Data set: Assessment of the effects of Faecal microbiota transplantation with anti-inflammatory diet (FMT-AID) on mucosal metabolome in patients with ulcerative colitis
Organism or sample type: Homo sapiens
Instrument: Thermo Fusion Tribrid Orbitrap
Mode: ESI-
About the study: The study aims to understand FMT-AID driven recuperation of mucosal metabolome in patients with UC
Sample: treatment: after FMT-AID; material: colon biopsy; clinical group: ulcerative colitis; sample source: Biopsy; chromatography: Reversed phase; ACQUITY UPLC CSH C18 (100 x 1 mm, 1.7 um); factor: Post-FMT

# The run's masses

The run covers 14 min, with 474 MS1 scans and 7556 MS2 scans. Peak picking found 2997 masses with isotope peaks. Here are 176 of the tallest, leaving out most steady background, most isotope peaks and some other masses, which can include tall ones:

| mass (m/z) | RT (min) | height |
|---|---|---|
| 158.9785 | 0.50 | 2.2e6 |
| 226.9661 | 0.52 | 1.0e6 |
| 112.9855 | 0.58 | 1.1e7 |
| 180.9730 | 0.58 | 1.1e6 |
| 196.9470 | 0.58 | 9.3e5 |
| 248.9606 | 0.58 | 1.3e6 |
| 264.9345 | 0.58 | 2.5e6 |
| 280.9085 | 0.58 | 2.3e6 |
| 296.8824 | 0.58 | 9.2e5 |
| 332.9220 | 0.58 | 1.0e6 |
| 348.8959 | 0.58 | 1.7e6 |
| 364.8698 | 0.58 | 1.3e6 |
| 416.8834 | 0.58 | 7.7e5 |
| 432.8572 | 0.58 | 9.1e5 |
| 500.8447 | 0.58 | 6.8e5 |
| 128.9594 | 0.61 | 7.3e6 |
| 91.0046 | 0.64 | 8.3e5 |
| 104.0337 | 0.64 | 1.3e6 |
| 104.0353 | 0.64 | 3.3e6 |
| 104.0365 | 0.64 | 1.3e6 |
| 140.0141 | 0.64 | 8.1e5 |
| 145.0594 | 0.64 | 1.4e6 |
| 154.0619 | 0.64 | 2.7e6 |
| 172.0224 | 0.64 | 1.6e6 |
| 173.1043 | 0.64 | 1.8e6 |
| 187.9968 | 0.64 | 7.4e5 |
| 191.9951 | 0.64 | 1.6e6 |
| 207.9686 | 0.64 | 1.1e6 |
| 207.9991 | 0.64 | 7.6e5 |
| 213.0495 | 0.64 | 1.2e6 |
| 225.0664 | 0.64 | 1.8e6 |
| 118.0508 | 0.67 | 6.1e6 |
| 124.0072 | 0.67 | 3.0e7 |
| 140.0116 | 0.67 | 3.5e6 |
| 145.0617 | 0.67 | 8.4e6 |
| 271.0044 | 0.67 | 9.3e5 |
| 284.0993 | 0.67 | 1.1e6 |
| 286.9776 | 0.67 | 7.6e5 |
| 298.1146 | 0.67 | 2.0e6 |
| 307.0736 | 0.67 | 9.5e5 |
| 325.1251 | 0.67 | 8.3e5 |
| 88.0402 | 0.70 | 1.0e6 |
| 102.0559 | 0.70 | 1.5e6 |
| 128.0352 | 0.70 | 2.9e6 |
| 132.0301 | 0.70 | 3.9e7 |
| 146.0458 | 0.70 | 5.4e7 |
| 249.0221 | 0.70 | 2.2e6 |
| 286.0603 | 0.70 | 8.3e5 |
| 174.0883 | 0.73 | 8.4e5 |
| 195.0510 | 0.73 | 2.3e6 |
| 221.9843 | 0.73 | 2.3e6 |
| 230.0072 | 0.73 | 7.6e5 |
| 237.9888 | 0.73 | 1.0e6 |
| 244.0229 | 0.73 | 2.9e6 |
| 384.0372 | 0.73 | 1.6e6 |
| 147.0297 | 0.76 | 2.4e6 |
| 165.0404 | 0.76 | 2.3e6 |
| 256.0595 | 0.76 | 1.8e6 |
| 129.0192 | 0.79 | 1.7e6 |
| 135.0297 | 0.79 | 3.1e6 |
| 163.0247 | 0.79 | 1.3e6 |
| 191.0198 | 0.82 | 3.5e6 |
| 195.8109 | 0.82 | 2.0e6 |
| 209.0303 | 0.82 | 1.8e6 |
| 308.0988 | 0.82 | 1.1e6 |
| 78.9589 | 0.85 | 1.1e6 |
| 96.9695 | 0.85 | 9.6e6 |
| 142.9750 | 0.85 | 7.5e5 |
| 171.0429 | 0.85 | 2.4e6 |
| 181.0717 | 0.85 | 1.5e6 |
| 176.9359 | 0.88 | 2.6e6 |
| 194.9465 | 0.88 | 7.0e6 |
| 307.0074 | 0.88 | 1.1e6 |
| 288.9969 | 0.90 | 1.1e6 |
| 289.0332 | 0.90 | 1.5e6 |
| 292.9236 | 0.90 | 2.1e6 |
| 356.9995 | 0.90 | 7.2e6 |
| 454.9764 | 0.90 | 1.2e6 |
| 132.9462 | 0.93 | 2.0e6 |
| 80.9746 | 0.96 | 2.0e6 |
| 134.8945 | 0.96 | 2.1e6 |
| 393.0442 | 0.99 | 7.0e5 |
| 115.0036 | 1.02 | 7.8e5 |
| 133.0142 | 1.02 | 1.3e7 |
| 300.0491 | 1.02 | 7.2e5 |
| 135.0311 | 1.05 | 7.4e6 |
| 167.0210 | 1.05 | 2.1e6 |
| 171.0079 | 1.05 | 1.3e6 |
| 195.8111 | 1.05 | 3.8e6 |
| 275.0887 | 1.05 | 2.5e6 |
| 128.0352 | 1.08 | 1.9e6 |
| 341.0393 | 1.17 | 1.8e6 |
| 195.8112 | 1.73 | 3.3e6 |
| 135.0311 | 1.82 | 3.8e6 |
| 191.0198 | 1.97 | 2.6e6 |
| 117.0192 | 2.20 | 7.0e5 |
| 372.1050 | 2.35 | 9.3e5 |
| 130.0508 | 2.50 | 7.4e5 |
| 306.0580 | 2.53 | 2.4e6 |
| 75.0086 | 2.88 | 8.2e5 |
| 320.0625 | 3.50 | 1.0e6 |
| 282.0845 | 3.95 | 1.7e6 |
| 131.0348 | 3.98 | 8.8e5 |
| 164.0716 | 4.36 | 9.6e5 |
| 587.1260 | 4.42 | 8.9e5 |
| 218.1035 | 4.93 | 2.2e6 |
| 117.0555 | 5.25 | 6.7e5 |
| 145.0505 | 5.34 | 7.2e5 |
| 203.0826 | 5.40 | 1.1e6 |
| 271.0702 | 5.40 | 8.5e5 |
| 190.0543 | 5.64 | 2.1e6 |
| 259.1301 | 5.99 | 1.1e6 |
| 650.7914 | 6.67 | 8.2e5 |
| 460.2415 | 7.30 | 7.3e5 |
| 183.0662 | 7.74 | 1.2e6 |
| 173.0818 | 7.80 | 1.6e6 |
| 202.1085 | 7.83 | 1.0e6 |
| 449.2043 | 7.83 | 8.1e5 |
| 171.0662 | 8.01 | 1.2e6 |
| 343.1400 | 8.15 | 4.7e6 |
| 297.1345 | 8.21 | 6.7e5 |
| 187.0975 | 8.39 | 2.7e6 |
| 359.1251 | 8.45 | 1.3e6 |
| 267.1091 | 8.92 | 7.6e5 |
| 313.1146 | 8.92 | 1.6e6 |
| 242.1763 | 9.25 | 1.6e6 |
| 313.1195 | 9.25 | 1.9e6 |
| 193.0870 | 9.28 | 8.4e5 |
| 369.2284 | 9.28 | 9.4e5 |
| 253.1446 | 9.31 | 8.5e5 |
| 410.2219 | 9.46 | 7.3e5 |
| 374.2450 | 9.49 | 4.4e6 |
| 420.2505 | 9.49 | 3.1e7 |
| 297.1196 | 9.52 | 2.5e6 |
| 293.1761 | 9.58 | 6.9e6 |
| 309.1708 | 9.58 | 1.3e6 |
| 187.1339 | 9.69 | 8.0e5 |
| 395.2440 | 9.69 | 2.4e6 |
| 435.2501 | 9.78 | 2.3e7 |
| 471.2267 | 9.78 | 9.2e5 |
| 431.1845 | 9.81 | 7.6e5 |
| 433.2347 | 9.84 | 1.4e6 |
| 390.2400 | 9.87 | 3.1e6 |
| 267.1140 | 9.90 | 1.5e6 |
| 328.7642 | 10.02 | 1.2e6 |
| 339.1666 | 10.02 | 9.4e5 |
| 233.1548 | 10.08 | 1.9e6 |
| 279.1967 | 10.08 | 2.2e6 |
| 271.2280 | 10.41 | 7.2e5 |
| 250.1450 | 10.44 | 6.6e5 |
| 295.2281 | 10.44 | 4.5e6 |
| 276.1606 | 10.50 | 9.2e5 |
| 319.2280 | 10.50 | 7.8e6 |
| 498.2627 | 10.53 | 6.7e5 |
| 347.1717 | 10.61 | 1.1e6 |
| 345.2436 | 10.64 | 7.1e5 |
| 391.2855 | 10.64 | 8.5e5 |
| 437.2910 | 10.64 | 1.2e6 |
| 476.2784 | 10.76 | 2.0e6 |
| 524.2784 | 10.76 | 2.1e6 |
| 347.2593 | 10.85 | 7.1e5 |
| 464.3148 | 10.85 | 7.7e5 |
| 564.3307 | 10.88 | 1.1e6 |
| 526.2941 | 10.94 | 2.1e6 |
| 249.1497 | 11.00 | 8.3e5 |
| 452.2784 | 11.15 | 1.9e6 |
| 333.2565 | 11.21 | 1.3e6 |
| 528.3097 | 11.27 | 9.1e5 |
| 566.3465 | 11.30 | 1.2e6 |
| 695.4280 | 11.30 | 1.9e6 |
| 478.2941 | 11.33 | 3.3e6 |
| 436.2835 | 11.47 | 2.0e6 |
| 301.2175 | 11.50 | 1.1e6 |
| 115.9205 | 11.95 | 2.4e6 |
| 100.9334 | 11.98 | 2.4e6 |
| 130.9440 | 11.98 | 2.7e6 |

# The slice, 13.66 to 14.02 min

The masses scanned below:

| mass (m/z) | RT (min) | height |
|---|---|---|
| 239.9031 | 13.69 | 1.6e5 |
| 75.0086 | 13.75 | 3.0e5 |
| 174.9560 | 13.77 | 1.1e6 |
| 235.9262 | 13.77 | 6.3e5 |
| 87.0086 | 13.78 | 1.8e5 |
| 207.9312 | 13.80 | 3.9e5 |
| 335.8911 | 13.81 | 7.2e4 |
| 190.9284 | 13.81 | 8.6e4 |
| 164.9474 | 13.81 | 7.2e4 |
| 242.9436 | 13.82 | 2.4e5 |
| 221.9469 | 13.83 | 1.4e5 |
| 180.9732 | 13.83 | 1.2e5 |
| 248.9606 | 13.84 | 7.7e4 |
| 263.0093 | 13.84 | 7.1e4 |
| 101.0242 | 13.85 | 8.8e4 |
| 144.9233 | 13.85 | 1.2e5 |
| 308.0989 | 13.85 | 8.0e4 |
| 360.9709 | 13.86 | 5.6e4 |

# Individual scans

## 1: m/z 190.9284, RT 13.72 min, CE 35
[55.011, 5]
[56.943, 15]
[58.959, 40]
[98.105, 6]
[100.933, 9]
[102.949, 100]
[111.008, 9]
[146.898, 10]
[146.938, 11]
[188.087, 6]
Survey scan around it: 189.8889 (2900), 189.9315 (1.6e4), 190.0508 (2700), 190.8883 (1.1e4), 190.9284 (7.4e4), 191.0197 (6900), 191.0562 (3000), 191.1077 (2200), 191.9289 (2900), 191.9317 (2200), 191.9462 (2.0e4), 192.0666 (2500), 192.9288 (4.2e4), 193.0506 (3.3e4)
Reads as inorganic or metal-containing ion. (p = 0.80)

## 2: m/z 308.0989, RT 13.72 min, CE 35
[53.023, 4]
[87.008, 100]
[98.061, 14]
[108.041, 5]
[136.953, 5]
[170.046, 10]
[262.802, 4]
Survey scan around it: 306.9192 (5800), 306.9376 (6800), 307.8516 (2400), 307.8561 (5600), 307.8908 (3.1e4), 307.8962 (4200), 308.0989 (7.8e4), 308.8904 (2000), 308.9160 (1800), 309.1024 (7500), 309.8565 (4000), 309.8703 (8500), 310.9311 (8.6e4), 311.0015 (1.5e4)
Likely N-acetylneuraminate, CC(=O)NC1C(O)CC(O)(C(=O)O)OC1C(O)C(O)CO or a close isomer (C11H19NO9, [M-H]-). (p = 0.79). Class: Organooxygen compounds.
Possible structures for C11H19NO9 [M-H]- (probability): 0.40 N-acetylneuraminate, CC(=O)NC1C(O)CC(O)(C(=O)O)OC1C(O)C(O)CO | 0.08 Aceneuramic acid, CC(=O)NC(C(O)CC(=O)C(=O)O)C(O)C(O)C(O)CO | 0.52 none of these
Assigned peaks: m/z 87.008 C3H3O3- | m/z 98.061 C5H8NO- | m/z 170.046 C7H8NO4-

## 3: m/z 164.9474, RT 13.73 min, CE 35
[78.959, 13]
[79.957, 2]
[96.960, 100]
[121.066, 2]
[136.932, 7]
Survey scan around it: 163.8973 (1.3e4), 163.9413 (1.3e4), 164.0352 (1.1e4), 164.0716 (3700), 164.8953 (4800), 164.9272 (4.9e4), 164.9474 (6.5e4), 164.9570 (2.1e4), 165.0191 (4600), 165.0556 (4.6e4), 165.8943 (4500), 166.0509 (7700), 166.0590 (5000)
Reads as inorganic or metal-containing ion. (p = 0.80) The spectrum may be mixed.

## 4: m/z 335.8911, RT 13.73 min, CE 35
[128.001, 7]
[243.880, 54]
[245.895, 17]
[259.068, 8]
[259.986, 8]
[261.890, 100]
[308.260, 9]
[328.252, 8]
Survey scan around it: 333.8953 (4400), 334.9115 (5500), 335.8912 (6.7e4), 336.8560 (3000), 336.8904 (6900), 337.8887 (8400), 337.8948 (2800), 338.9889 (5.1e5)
Reads as inorganic or metal-containing ion. (p = 0.80)

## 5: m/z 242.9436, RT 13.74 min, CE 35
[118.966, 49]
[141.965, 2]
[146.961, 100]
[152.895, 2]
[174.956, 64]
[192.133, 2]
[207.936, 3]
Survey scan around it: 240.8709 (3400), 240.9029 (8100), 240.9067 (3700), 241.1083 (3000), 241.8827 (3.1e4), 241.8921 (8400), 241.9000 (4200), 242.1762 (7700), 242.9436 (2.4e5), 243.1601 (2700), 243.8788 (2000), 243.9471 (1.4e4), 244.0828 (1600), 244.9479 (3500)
Reads as inorganic or metal-containing ion. This scan alone may not settle the call. (p = 0.78)

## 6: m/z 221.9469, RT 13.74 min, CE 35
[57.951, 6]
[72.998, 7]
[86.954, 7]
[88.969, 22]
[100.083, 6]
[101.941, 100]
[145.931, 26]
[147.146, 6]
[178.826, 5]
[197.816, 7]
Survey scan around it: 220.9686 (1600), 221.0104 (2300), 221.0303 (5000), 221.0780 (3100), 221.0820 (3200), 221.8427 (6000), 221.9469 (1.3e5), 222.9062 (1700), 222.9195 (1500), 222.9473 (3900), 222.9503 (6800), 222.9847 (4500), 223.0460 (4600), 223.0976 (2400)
Reads as inorganic or metal-containing ion. (p = 0.80)

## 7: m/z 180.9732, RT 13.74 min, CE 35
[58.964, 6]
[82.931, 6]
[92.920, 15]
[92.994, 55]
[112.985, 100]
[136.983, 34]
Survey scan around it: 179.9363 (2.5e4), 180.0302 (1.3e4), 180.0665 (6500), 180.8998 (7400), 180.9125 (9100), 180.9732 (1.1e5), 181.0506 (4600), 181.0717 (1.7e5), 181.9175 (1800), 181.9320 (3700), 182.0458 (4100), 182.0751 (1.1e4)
Likely Trifluoroacetic acid, O=C(O)C(F)(F)F (C2HF3O2, [M-H+HCOONa]-). Another ion of the same compound would help confirm this. (p = 0.71) The spectrum may be mixed.
Assigned peaks: m/z 112.985 C2F3O2- loss of CHNaO2 | m/z 136.983 C2HF3NaO2- loss of CO2

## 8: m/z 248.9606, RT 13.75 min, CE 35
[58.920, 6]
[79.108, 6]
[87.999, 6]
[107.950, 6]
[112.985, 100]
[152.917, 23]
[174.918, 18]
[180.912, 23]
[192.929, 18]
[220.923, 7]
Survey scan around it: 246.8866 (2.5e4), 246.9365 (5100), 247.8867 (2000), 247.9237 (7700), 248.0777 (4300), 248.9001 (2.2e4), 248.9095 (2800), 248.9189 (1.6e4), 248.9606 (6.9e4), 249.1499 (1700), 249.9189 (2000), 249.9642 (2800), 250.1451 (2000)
Reads as inorganic or metal-containing ion. (p = 0.80)

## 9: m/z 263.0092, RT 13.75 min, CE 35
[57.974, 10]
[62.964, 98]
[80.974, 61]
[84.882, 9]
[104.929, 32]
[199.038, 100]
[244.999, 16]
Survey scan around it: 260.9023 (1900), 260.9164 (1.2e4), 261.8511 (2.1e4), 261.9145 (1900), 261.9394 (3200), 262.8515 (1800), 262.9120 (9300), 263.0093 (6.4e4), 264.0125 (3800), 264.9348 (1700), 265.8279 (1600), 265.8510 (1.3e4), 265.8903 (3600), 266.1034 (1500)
Ion formula probably C5H13O8P2-. (p = 0.89).
Assigned peaks: m/z 80.974 H2O3P-

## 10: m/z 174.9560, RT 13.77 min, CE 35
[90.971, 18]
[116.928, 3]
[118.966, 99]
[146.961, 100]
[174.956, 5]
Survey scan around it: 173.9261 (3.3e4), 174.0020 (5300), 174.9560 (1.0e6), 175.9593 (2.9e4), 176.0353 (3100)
Probably not a sample metabolite as such: calcium adduct ion, CaC3H3O6-. (p = 0.89)

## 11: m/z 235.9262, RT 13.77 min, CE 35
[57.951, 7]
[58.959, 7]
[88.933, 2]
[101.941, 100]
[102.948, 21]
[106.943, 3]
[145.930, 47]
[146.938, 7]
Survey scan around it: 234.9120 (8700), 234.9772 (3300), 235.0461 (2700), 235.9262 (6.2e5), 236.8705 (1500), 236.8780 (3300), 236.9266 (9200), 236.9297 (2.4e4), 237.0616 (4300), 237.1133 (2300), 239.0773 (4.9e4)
Reads as inorganic or metal-containing ion. (p = 0.80)

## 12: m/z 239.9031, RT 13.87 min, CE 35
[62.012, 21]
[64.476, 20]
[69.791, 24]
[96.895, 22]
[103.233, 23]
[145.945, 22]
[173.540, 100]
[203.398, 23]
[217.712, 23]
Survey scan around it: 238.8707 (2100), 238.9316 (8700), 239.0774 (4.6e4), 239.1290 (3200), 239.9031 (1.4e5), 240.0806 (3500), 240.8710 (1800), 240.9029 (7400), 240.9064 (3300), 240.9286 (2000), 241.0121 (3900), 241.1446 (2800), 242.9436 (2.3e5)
Probably not a sample metabolite as such: iron adduct ion, FeC3H4O7S-. This scan alone may not settle the call. (p = 0.70)

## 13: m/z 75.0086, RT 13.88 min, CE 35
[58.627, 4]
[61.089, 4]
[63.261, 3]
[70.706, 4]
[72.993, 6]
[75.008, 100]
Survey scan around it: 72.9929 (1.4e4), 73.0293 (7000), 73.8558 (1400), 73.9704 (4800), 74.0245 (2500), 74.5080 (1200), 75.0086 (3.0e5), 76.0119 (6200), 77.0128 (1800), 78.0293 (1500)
Composition C2H3O3-; not identified further. This scan alone may not settle the call.

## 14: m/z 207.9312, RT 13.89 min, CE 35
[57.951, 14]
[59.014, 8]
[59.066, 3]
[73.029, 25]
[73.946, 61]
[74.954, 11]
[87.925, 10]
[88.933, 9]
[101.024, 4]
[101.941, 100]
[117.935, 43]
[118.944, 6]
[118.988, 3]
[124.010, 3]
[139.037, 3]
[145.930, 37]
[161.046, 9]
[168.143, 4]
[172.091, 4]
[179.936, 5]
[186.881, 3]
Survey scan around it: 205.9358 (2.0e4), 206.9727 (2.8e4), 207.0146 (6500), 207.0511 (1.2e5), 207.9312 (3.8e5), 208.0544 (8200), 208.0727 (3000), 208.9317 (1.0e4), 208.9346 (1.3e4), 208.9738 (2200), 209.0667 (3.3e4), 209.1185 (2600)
Reads as inorganic or metal-containing ion. (p = 0.80)

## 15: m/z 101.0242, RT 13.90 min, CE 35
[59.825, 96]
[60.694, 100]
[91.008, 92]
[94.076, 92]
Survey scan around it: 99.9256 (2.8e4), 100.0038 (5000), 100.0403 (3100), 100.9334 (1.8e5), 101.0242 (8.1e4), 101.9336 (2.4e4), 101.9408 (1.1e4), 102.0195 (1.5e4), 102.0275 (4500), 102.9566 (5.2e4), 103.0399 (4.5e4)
Composition C4H5O3-; not identified further. This scan alone may not settle the call. Much of the strong signal is not assigned to this ion. The spectrum may be mixed.

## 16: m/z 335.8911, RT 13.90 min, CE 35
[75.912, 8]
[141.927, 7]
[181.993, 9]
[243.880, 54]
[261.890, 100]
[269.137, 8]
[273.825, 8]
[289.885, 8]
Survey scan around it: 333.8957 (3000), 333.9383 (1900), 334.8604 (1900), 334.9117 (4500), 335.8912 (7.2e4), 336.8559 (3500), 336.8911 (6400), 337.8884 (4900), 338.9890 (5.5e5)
Reads as inorganic or metal-containing ion. (p = 0.80)

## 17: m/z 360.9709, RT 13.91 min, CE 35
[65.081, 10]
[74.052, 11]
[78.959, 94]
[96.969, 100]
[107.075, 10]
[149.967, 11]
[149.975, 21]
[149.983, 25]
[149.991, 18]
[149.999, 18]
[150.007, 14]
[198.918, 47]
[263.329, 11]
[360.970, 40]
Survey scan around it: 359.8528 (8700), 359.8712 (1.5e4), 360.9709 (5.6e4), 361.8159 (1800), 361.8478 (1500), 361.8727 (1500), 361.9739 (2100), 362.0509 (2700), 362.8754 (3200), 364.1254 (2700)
C6H12NaO12P2-; most likely C6H14O12P2 as [M+Na-2H]-. No structure assigned. (p = 0.92). Class: Organooxygen compounds. Another ion of the same compound would help confirm this.
Assigned peaks: m/z 78.959 O3P- | m/z 96.969 H2O4P- | m/z 198.918 H2NaO7P2- | m/z 360.970 C6H12NaO12P2- (precursor)

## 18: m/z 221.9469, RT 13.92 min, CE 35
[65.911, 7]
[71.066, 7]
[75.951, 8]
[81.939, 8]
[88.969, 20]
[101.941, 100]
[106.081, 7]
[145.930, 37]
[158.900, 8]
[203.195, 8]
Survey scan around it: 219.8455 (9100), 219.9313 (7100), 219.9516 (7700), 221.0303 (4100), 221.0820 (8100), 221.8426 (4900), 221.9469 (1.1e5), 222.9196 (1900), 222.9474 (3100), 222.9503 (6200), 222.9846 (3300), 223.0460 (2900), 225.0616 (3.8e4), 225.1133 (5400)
Reads as inorganic or metal-containing ion. (p = 0.80)

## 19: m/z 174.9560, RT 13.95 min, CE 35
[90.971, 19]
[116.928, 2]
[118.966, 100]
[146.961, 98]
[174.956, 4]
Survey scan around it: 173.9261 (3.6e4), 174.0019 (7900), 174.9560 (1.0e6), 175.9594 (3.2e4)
Probably not a sample metabolite as such: calcium adduct ion, CaC3H3O6-. (p = 0.89)

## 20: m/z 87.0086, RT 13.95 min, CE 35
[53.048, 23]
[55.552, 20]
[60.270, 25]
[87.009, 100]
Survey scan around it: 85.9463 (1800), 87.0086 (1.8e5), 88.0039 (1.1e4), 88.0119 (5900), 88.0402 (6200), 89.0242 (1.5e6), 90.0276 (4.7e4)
Composition C3H3O3-; not identified further. Possibly formed in the source.

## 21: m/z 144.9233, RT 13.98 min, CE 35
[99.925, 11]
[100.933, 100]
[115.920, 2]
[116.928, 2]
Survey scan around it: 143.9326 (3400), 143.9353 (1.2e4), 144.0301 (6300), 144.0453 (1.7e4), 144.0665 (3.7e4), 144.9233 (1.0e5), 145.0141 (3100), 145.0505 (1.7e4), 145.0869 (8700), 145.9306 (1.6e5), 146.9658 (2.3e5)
Reads as inorganic or metal-containing ion. (p = 0.80)

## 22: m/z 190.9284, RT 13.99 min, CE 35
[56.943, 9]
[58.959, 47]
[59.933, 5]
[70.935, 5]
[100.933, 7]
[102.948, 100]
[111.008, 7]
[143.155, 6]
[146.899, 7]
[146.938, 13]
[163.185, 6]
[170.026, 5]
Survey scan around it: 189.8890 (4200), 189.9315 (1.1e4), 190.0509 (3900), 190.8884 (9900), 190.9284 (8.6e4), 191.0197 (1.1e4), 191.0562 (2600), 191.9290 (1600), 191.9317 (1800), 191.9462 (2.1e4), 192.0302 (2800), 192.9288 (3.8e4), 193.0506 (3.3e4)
Reads as inorganic or metal-containing ion. (p = 0.80)

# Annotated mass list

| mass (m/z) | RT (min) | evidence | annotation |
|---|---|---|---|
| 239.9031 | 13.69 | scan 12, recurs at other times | probably an iron adduct ion (perhaps background, or a peak's tail) |
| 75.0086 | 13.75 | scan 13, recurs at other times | probably C2H3O3- (perhaps background, or a peak's tail) |
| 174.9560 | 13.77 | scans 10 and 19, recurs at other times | probably a calcium adduct ion (perhaps background, or a peak's tail) |
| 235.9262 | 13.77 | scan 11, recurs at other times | probably an inorganic or metal-containing ion (perhaps background, or a peak's tail) |
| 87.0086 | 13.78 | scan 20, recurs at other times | probably C3H3O3- (perhaps background, or a peak's tail) |
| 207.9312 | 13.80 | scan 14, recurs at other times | probably an inorganic or metal-containing ion (perhaps background, or a peak's tail) |
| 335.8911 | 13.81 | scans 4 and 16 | probably an inorganic or metal-containing ion |
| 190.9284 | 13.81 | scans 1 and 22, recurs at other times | probably an inorganic or metal-containing ion (perhaps background, or a peak's tail) |
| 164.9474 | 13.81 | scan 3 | probably an inorganic or metal-containing ion |
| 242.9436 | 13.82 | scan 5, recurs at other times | probably an inorganic or metal-containing ion (perhaps background, or a peak's tail) |
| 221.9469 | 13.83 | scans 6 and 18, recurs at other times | probably an inorganic or metal-containing ion (perhaps background, or a peak's tail) |
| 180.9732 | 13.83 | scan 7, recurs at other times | likely Trifluoroacetic acid, C2HF3O2 [M-H+HCOONa]- (the spectrum may be mixed), usually a lab contaminant (perhaps background, or a peak's tail) |
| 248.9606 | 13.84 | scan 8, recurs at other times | probably an inorganic or metal-containing ion (perhaps background, or a peak's tail) |
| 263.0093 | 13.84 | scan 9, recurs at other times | tentatively C5H13O8P2- (perhaps background, or a peak's tail) |
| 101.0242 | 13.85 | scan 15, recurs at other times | probably C4H5O3- (the spectrum may be mixed) (perhaps background, or a peak's tail) |
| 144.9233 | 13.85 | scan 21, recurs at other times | probably an inorganic or metal-containing ion (perhaps background, or a peak's tail) |
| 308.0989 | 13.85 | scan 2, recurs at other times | likely N-acetylneuraminate or an isomer, C11H19NO9 [M-H]- (perhaps background, or a peak's tail) |
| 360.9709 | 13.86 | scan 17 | probably C6H14O12P2 [M+Na-2H]- |